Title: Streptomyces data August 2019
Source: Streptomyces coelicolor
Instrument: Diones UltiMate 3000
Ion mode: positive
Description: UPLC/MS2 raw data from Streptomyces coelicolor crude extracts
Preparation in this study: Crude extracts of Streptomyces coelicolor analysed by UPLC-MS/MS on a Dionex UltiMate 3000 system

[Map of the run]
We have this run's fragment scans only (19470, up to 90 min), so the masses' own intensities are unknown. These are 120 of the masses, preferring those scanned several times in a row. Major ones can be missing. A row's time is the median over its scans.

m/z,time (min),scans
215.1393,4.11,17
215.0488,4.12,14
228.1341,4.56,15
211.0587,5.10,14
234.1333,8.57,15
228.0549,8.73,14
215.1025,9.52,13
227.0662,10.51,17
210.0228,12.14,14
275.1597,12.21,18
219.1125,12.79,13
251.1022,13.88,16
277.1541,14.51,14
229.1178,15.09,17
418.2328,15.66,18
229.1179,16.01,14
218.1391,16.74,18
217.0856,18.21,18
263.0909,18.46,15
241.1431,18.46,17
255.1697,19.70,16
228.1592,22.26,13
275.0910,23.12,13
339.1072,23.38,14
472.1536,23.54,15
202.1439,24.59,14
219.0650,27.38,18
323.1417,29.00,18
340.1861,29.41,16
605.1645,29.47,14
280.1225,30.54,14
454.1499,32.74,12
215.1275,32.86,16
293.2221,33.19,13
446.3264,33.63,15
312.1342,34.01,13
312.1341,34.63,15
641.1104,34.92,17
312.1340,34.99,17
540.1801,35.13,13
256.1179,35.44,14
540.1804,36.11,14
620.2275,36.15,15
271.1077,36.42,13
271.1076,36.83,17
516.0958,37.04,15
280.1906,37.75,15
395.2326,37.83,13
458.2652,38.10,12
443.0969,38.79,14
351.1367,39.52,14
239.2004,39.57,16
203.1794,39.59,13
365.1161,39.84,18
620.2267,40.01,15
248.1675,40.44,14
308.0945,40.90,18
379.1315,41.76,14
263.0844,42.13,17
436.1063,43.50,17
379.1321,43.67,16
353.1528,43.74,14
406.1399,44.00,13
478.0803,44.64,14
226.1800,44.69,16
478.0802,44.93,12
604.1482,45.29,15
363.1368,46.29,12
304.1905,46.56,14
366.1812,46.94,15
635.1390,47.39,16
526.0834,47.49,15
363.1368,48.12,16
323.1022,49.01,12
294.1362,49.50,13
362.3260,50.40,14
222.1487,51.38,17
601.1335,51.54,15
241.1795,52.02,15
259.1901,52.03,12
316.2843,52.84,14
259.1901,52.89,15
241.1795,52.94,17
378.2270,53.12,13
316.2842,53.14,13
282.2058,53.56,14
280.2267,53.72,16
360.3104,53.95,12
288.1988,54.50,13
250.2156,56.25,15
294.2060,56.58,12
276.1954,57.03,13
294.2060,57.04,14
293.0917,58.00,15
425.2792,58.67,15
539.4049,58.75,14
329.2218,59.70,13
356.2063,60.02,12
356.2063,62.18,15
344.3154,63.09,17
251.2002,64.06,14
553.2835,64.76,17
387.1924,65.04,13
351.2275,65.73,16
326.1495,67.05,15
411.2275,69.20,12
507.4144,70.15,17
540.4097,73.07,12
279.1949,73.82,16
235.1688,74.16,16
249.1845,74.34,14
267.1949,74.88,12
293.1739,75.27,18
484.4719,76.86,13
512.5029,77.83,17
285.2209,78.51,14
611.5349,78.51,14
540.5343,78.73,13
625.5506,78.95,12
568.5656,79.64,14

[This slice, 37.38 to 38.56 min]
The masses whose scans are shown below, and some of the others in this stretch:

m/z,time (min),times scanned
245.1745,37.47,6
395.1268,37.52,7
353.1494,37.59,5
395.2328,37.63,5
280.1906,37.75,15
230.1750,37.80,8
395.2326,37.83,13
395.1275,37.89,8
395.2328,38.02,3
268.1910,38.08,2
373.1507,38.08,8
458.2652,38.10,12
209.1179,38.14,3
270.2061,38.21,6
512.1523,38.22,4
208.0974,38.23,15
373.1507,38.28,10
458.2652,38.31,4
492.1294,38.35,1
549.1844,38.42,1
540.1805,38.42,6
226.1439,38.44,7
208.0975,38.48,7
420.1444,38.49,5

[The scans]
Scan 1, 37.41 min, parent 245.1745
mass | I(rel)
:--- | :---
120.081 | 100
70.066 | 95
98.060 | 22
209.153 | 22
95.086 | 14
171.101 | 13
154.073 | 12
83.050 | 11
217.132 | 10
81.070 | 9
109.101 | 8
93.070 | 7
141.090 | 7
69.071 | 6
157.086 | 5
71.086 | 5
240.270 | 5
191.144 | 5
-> Mass differences fit 2 H2O to 209.153. By mass alone: 120.081 C8H10N+, 109.101 C8H13+, 95.086 C7H11+, 83.050 C5H7O+, 81.070 C6H9+, 71.086 C5H11+, 70.066 C4H8N+, 69.071 C5H9+. Often a marker: 120.081 (phenylalanine immonium), 70.066 (proline immonium); isomers are possible.

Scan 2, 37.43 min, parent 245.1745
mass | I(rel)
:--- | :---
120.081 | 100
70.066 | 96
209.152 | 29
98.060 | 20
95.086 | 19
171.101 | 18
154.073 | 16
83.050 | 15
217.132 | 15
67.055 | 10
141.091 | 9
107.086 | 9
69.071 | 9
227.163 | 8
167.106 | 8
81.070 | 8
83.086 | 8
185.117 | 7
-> Mass differences fit 2 H2O to 209.152. By mass alone: 120.081 C8H10N+, 95.086 C7H11+, 83.086 C6H11+, 83.050 C5H7O+, 81.070 C6H9+, 70.066 C4H8N+, 69.071 C5H9+, 67.055 C5H7+. Often a marker: 120.081 (phenylalanine immonium), 70.066 (proline immonium); isomers are possible.

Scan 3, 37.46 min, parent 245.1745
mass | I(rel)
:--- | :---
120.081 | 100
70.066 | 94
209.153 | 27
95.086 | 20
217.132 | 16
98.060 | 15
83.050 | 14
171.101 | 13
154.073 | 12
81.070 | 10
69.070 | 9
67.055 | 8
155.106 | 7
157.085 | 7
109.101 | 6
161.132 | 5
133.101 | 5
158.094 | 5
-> Mass differences fit 2 H2O to 209.153. By mass alone: 120.081 C8H10N+, 109.101 C8H13+, 95.086 C7H11+, 83.050 C5H7O+, 81.070 C6H9+, 70.066 C4H8N+, 69.070 C5H9+, 67.055 C5H7+. Often a marker: 120.081 (phenylalanine immonium), 70.066 (proline immonium); isomers are possible.

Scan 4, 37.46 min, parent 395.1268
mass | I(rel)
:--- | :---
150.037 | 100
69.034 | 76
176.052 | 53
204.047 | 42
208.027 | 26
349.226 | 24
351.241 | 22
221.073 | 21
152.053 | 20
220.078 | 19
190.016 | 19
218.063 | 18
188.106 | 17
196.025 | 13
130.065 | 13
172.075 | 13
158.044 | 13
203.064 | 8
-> Ranked ion formulas (unconfirmed): C18H23N2O6S+, score 0.16. By mass alone: 130.065 C9H8N+, 69.034 C4H5O+.

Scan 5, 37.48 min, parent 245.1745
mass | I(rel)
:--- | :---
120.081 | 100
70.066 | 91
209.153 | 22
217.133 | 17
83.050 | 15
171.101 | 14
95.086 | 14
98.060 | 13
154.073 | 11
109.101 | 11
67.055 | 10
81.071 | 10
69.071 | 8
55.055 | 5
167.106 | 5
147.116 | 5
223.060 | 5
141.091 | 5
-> Mass differences fit 2 H2O to 209.153. By mass alone: 120.081 C8H10N+, 109.101 C8H13+, 95.086 C7H11+, 83.050 C5H7O+, 81.071 C6H9+, 70.066 C4H8N+, 69.071 C5H9+, 67.055 C5H7+, 55.055 C4H7+. Often a marker: 120.081 (phenylalanine immonium), 70.066 (proline immonium); isomers are possible.

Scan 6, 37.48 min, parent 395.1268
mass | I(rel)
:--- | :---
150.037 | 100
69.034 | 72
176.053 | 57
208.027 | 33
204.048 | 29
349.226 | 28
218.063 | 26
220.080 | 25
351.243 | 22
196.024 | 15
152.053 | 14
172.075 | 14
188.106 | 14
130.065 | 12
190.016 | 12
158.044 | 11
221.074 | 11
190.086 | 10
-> Ranked ion formulas (unconfirmed): C18H23N2O6S+, score 0.15. By mass alone: 130.065 C9H8N+, 69.034 C4H5O+.

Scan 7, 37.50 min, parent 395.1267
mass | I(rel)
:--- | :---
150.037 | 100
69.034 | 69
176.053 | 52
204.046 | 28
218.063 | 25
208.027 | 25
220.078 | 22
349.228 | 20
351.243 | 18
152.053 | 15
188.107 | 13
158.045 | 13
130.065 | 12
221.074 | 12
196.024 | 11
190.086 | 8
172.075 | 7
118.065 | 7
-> Ranked ion formulas (unconfirmed): C18H23N2O6S+, score 0.16. By mass alone: 130.065 C9H8N+, 118.065 C8H8N+, 69.034 C4H5O+.

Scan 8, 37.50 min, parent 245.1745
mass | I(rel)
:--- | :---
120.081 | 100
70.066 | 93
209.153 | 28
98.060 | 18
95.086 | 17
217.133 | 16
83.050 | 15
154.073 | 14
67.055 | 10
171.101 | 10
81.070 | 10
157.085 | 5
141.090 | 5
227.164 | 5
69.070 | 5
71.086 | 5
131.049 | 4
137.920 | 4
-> Mass differences fit 2 H2O to 209.153. By mass alone: 120.081 C8H10N+, 95.086 C7H11+, 83.050 C5H7O+, 81.070 C6H9+, 70.066 C4H8N+, 67.055 C5H7+. Often a marker: 120.081 (phenylalanine immonium), 70.066 (proline immonium); isomers are possible.

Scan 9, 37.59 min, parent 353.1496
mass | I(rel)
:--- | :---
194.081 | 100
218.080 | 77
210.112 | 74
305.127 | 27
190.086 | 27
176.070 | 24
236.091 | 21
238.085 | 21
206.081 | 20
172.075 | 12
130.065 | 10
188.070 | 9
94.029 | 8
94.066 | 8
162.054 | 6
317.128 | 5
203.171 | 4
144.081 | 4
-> Likely formula C20H20N2O4 ([M+H]+, ion C20H21N2O4+). (p = 0.93).
Annotated peaks:
317.128 C20H17N2O2+
305.127 C19H17N2O2+
238.085 C15H12NO2+
236.091 C12H14NO4+
218.080 C12H12NO3+
210.112 C11H16NO3+
206.081 C11H12NO3+
194.081 C10H12NO3+
190.086 C11H12NO2+
188.070 C11H10NO2+
176.070 C10H10NO2+
172.075 C11H10NO+
162.054 C9H8NO2+
144.081 C10H10N+
130.065 C9H8N+
94.066 C6H8N+
94.029 C5H4NO+

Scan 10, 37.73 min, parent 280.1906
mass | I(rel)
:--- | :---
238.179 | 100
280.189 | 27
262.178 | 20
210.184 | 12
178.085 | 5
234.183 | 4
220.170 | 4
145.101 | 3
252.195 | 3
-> Likely formula C16H25NO3 ([M+H]+, ion C16H26NO3+). (p = 0.96).
Annotated peaks:
280.189 C16H26NO3+ (precursor)
262.178 C16H24NO2+
238.179 C14H24NO2+
234.183 C15H24NO+
210.184 C13H24NO+
178.085 C10H12NO2+

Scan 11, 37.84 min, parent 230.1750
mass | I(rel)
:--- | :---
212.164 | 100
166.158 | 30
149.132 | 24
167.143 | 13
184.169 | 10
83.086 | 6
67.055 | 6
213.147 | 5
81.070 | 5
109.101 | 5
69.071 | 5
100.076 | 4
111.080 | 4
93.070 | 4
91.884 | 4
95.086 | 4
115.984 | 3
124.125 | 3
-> Likely formula C12H23NO3 ([M+H]+, ion C12H24NO3+). (p = 0.96).
Chance of each structure for C12H23NO3 [M+H]+:
12-amino-12-oxododecanoic acid, NC(=O)CCCCCCCCCCC(=O)O (in silico), p=21%
other, p=79%
Annotated peaks:
213.147 C12H21O3+
212.164 C12H22NO2+
184.169 C11H22NO+
167.143 C11H19O+
166.158 C11H20N+
149.132 C11H17+
111.080 C7H11O+
109.101 C8H13+
100.076 C5H10NO+
93.070 C7H9+
83.086 C6H11+
81.070 C6H9+
69.071 C5H9+
67.055 C5H7+

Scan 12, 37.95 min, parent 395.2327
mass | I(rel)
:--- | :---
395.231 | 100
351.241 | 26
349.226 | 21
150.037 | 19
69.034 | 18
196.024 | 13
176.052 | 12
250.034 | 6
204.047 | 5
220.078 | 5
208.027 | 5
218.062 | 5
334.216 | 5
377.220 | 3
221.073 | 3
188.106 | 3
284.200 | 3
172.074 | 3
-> Ion formula probably C24H31N2O3+. (p = 0.53).
Annotated peaks:
395.231 C24H31N2O3+ (precursor)
377.220 C24H29N2O2+
351.241 C23H31N2O+
349.226 C23H29N2O+
334.216 C23H28NO+
284.200 C19H26NO+
188.106 C12H14NO+
172.074 C11H10NO+
69.034 C4H5O+

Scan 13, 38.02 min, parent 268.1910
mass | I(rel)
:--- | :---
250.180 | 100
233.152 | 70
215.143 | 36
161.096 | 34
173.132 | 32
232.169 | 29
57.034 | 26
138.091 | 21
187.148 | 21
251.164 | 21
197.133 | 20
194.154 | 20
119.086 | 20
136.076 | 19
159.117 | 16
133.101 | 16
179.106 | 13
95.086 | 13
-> The ion is C15H26NO3+. (p = 1.00).
Annotated peaks:
251.164 C15H23O3+
250.180 C15H24NO2+
233.152 C15H21O2+
232.169 C15H22NO+
215.143 C15H19O+
197.133 C15H17+
194.154 C12H20NO+
187.148 C14H19+
179.106 C11H15O2+
173.132 C13H17+
159.117 C12H15+
138.091 C8H12NO+
136.076 C8H10NO+
133.101 C10H13+
119.086 C9H11+
95.086 C7H11+

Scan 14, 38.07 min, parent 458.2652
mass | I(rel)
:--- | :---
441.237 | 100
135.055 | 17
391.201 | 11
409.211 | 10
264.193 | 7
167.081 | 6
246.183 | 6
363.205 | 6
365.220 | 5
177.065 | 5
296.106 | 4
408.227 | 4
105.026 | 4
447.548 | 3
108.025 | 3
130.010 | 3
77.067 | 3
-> The ion is C25H36N3O5+. (p = 0.99).
Annotated peaks:
441.237 C25H33N2O5+
409.211 C24H29N2O4+
408.227 C24H30N3O3+
391.201 C24H27N2O3+
365.220 C23H29N2O2+
363.205 C23H27N2O2+
264.193 C16H26NO2+
177.065 C9H9N2O2+
167.081 C8H11N2O2+
135.055 C7H7N2O+

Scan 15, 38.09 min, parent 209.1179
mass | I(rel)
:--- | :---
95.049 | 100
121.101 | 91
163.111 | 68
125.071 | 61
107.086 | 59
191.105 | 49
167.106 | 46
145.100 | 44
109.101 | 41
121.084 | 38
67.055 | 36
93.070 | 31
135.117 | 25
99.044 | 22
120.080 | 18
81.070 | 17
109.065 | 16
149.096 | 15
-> The ion is best explained as C12H17O3+.
Annotated peaks:
191.105 C12H15O2+
167.106 C10H15O2+
163.111 C11H15O+
149.096 C10H13O+
145.100 C11H13+
135.117 C10H15+
121.101 C9H13+
109.101 C8H13+
109.065 C7H9O+
107.086 C8H11+
99.044 C5H7O2+
95.049 C6H7O+
93.070 C7H9+
81.070 C6H9+
67.055 C5H7+

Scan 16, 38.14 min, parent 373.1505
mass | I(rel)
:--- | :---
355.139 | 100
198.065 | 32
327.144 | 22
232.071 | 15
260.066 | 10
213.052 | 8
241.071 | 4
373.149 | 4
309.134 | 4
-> Likely formula C18H20N4O5 ([M+H]+, ion C18H21N4O5+). (p = 0.94). Class: Carboxylic acids and derivatives.
Annotated peaks:
373.149 C18H21N4O5+ (precursor)
355.139 C18H19N4O4+
327.144 C17H19N4O3+
260.066 C12H10N3O4+
241.071 C12H9N4O2+
232.071 C11H10N3O3+
198.065 C11H8N3O+

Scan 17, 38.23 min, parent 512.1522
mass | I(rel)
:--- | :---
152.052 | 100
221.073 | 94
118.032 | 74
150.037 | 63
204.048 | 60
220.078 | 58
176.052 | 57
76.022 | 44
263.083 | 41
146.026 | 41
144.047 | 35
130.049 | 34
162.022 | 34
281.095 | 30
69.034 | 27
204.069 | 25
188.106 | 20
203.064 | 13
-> Ion formula probably C22H30N3O7S2+. (p = 0.62).
Annotated peaks:
221.073 C11H13N2OS+
220.078 C12H14NOS+
204.069 C8H14NO3S+
204.048 C11H10NOS+
203.064 C11H11N2S+
188.106 C12H14NO+
176.052 C10H10NS+
162.022 C5H8NO3S+
152.052 C8H10NS+
150.037 C8H8NS+
146.026 C5H8NO2S+
144.047 C6H10NOS+
130.049 C5H8NO3+
118.032 C4H8NOS+
76.022 C2H6NS+
69.034 C4H5O+

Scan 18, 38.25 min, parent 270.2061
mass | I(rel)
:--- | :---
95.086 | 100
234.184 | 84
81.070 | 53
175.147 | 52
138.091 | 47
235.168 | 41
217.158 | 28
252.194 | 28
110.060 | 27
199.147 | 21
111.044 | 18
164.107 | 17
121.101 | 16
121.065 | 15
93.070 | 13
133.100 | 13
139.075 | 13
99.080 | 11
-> The ion is C15H28NO3+. (p = 1.00).
Annotated peaks:
252.194 C15H26NO2+
235.168 C15H23O2+
234.184 C15H24NO+
217.158 C15H21O+
199.147 C15H19+
175.147 C13H19+
139.075 C8H11O2+
138.091 C8H12NO+
133.100 C10H13+
121.101 C9H13+
121.065 C8H9O+
111.044 C6H7O2+
110.060 C6H8NO+
99.080 C6H11O+
95.086 C7H11+
93.070 C7H9+
81.070 C6H9+

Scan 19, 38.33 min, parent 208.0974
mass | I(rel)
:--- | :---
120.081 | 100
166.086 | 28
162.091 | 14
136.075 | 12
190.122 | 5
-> [M+H]+ of C11H13NO3; best candidate, uncertain: N-acetylphenylalanine, CC(=O)NC(Cc1ccccc1)C(=O)O. (p = 0.61).
Chance of each structure for C11H13NO3 [M+H]+:
N-acetylphenylalanine, CC(=O)NC(Cc1ccccc1)C(=O)O, p=61%
other, p=39%
Annotated peaks:
166.086 C9H12NO2+
162.091 C10H12NO+
136.075 C8H10NO+
120.081 C8H10N+

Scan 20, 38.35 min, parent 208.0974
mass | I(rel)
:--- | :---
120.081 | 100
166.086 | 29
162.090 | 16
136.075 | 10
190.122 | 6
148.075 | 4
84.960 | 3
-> [M+H]+ of C11H13NO3; best candidate, uncertain: N-acetylphenylalanine, CC(=O)NC(Cc1ccccc1)C(=O)O. (p = 0.61).
Chance of each structure for C11H13NO3 [M+H]+:
N-acetylphenylalanine, CC(=O)NC(Cc1ccccc1)C(=O)O, p=61%
other, p=39%
Annotated peaks:
166.086 C9H12NO2+
162.090 C10H12NO+
148.075 C9H10NO+
136.075 C8H10NO+
120.081 C8H10N+

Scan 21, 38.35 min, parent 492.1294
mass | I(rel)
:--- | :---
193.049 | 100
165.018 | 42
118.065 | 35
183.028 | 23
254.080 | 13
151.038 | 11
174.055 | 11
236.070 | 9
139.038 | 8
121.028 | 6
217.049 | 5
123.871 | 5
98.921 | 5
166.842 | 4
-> Ion formula probably C26H22NO9+. (p = 0.61).
Annotated peaks:
254.080 C15H12NO3+
236.070 C15H10NO2+
217.049 C12H9O4+
193.049 C10H9O4+
183.028 C8H7O5+
174.055 C10H8NO2+
165.018 C8H5O4+
151.038 C8H7O3+
139.038 C7H7O3+
121.028 C7H5O2+
118.065 C8H8N+

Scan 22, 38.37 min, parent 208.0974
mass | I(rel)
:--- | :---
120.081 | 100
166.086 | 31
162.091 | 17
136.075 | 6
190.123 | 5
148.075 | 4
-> [M+H]+ of C11H13NO3; best candidate, uncertain: N-acetylphenylalanine, CC(=O)NC(Cc1ccccc1)C(=O)O. (p = 0.61).
Chance of each structure for C11H13NO3 [M+H]+:
N-acetylphenylalanine, CC(=O)NC(Cc1ccccc1)C(=O)O, p=61%
other, p=39%
Annotated peaks:
166.086 C9H12NO2+
162.091 C10H12NO+
148.075 C9H10NO+
136.075 C8H10NO+
120.081 C8H10N+

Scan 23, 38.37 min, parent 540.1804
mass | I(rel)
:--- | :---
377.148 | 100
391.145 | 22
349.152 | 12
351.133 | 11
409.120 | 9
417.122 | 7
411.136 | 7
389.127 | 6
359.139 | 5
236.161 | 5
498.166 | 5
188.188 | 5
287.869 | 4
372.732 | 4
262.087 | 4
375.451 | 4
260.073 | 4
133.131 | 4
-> Ion formula probably C27H30N3O7S+. (p = 0.68).
Annotated peaks:
498.166 C25H28N3O6S+
411.136 C22H23N2O4S+
409.120 C22H21N2O4S+
389.127 C26H17N2O2+
377.148 C22H21N2O4+
359.139 C22H19N2O3+
351.133 C20H19N2O4+
262.087 C14H16NO2S+

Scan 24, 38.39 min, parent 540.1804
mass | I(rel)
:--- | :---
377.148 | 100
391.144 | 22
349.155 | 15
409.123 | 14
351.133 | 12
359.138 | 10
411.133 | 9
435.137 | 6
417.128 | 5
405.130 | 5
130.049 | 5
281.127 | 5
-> Ion formula probably C27H30N3O7S+. (p = 0.68).
Annotated peaks:
435.137 C24H23N2O4S+
417.128 C24H21N2O3S+
411.133 C25H19N2O4+
405.130 C24H21O6+
377.148 C22H21N2O4+
359.138 C22H19N2O3+
351.133 C20H19N2O4+
281.127 C17H17N2O2+
130.049 C5H8NO3+

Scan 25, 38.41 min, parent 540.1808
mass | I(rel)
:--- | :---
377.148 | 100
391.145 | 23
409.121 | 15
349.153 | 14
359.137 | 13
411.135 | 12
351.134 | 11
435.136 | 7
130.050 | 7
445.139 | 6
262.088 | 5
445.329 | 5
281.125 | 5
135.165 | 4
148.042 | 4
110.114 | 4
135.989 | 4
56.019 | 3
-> Ion formula probably C27H30N3O7S+. (p = 0.68).
Annotated peaks:
411.135 C22H23N2O4S+
409.121 C22H21N2O4S+
377.148 C22H21N2O4+
359.137 C22H19N2O3+
351.134 C20H19N2O4+
349.153 C21H21N2O3+
262.088 C14H16NO2S+
148.042 C5H10NO2S+
130.050 C5H8NO3+

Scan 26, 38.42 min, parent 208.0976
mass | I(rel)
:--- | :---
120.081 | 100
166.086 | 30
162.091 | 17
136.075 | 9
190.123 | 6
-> [M+H]+ of C11H13NO3; best candidate, uncertain: N-acetylphenylalanine, CC(=O)NC(Cc1ccccc1)C(=O)O. (p = 0.61).
Chance of each structure for C11H13NO3 [M+H]+:
N-acetylphenylalanine, CC(=O)NC(Cc1ccccc1)C(=O)O, p=61%
other, p=39%
Annotated peaks:
166.086 C9H12NO2+
162.091 C10H12NO+
136.075 C8H10NO+
120.081 C8H10N+

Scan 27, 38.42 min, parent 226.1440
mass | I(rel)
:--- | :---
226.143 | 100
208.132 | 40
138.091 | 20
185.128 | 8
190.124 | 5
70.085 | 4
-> Likely formula C12H19NO3 ([M+H]+, ion C12H20NO3+). (p = 0.88).
Chance of each structure for C12H19NO3 [M+H]+:
CC1CC1(C(=O)O)C1(O)CN2CCC1CC2, p=9%
CCCC(=O)C1C(=N)C(O)C(C)(C)CC1=O (in silico), p=7%
other, p=84%
Annotated peaks:
226.143 C12H20NO3+ (precursor)
208.132 C12H18NO2+
138.091 C8H12NO+

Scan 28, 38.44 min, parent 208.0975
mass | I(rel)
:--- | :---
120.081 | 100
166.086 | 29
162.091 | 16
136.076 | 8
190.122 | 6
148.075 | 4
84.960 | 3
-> [M+H]+ of C11H13NO3; best candidate, uncertain: N-acetylphenylalanine, CC(=O)NC(Cc1ccccc1)C(=O)O. (p = 0.61).
Chance of each structure for C11H13NO3 [M+H]+:
N-acetylphenylalanine, CC(=O)NC(Cc1ccccc1)C(=O)O, p=61%
other, p=39%
Annotated peaks:
166.086 C9H12NO2+
162.091 C10H12NO+
136.076 C8H10NO+
120.081 C8H10N+

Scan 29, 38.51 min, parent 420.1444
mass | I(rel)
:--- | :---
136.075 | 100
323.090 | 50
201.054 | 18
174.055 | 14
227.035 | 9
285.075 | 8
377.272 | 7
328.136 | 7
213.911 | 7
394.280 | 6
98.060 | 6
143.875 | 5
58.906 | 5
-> Ranked ion formulas (unconfirmed): C24H22NO6+, score 0.64. Assuming C24H22NO6+: assigned product ions: 323.090 C19H15O5+, 285.075 C16H13O5+, 201.054 C12H9O3+, 174.055 C10H8NO2+, 136.075 C8H10NO+, 98.060 C5H8NO+.

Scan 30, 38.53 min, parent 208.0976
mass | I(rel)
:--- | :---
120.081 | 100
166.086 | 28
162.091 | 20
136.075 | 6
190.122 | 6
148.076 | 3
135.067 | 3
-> [M+H]+ of C11H13NO3; best candidate, uncertain: N-acetylphenylalanine, CC(=O)NC(Cc1ccccc1)C(=O)O. (p = 0.61).
Chance of each structure for C11H13NO3 [M+H]+:
N-acetylphenylalanine, CC(=O)NC(Cc1ccccc1)C(=O)O, p=61%
other, p=39%
Annotated peaks:
166.086 C9H12NO2+
162.091 C10H12NO+
136.075 C8H10NO+
120.081 C8H10N+

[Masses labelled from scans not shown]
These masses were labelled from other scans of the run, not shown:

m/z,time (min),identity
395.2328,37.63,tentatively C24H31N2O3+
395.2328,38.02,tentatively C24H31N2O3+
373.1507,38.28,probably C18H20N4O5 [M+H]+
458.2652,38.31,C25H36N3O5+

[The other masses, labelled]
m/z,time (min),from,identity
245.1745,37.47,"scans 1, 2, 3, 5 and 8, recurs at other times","no label (perhaps background, or a peak's tail)"
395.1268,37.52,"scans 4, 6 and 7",no label
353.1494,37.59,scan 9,probably C20H20N2O4 [M+H]+
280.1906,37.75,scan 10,probably C16H25NO3 [M+H]+
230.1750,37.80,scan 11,probably C12H23NO3 [M+H]+
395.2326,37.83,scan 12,tentatively C24H31N2O3+
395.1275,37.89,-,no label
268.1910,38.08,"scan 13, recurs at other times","C15H26NO3+ (perhaps background, or a peak's tail)"
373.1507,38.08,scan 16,probably C18H20N4O5 [M+H]+
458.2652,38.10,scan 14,C25H36N3O5+
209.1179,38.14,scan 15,C12H17O3+
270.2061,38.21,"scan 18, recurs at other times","C15H28NO3+ (perhaps background, or a peak's tail)"
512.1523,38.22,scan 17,tentatively C22H30N3O7S2+
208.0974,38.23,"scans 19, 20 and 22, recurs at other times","tentatively N-acetylphenylalanine, C11H13NO3 [M+H]+ (perhaps background, or a peak's tail)"
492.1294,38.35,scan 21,tentatively C26H22NO9+
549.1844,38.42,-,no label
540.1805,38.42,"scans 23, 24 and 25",tentatively C27H30N3O7S+
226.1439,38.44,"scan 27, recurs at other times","probably C12H19NO3 [M+H]+ (perhaps background, or a peak's tail)"
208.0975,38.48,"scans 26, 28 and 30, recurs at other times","tentatively N-acetylphenylalanine, C11H13NO3 [M+H]+ (perhaps background, or a peak's tail)"
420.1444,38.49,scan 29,no label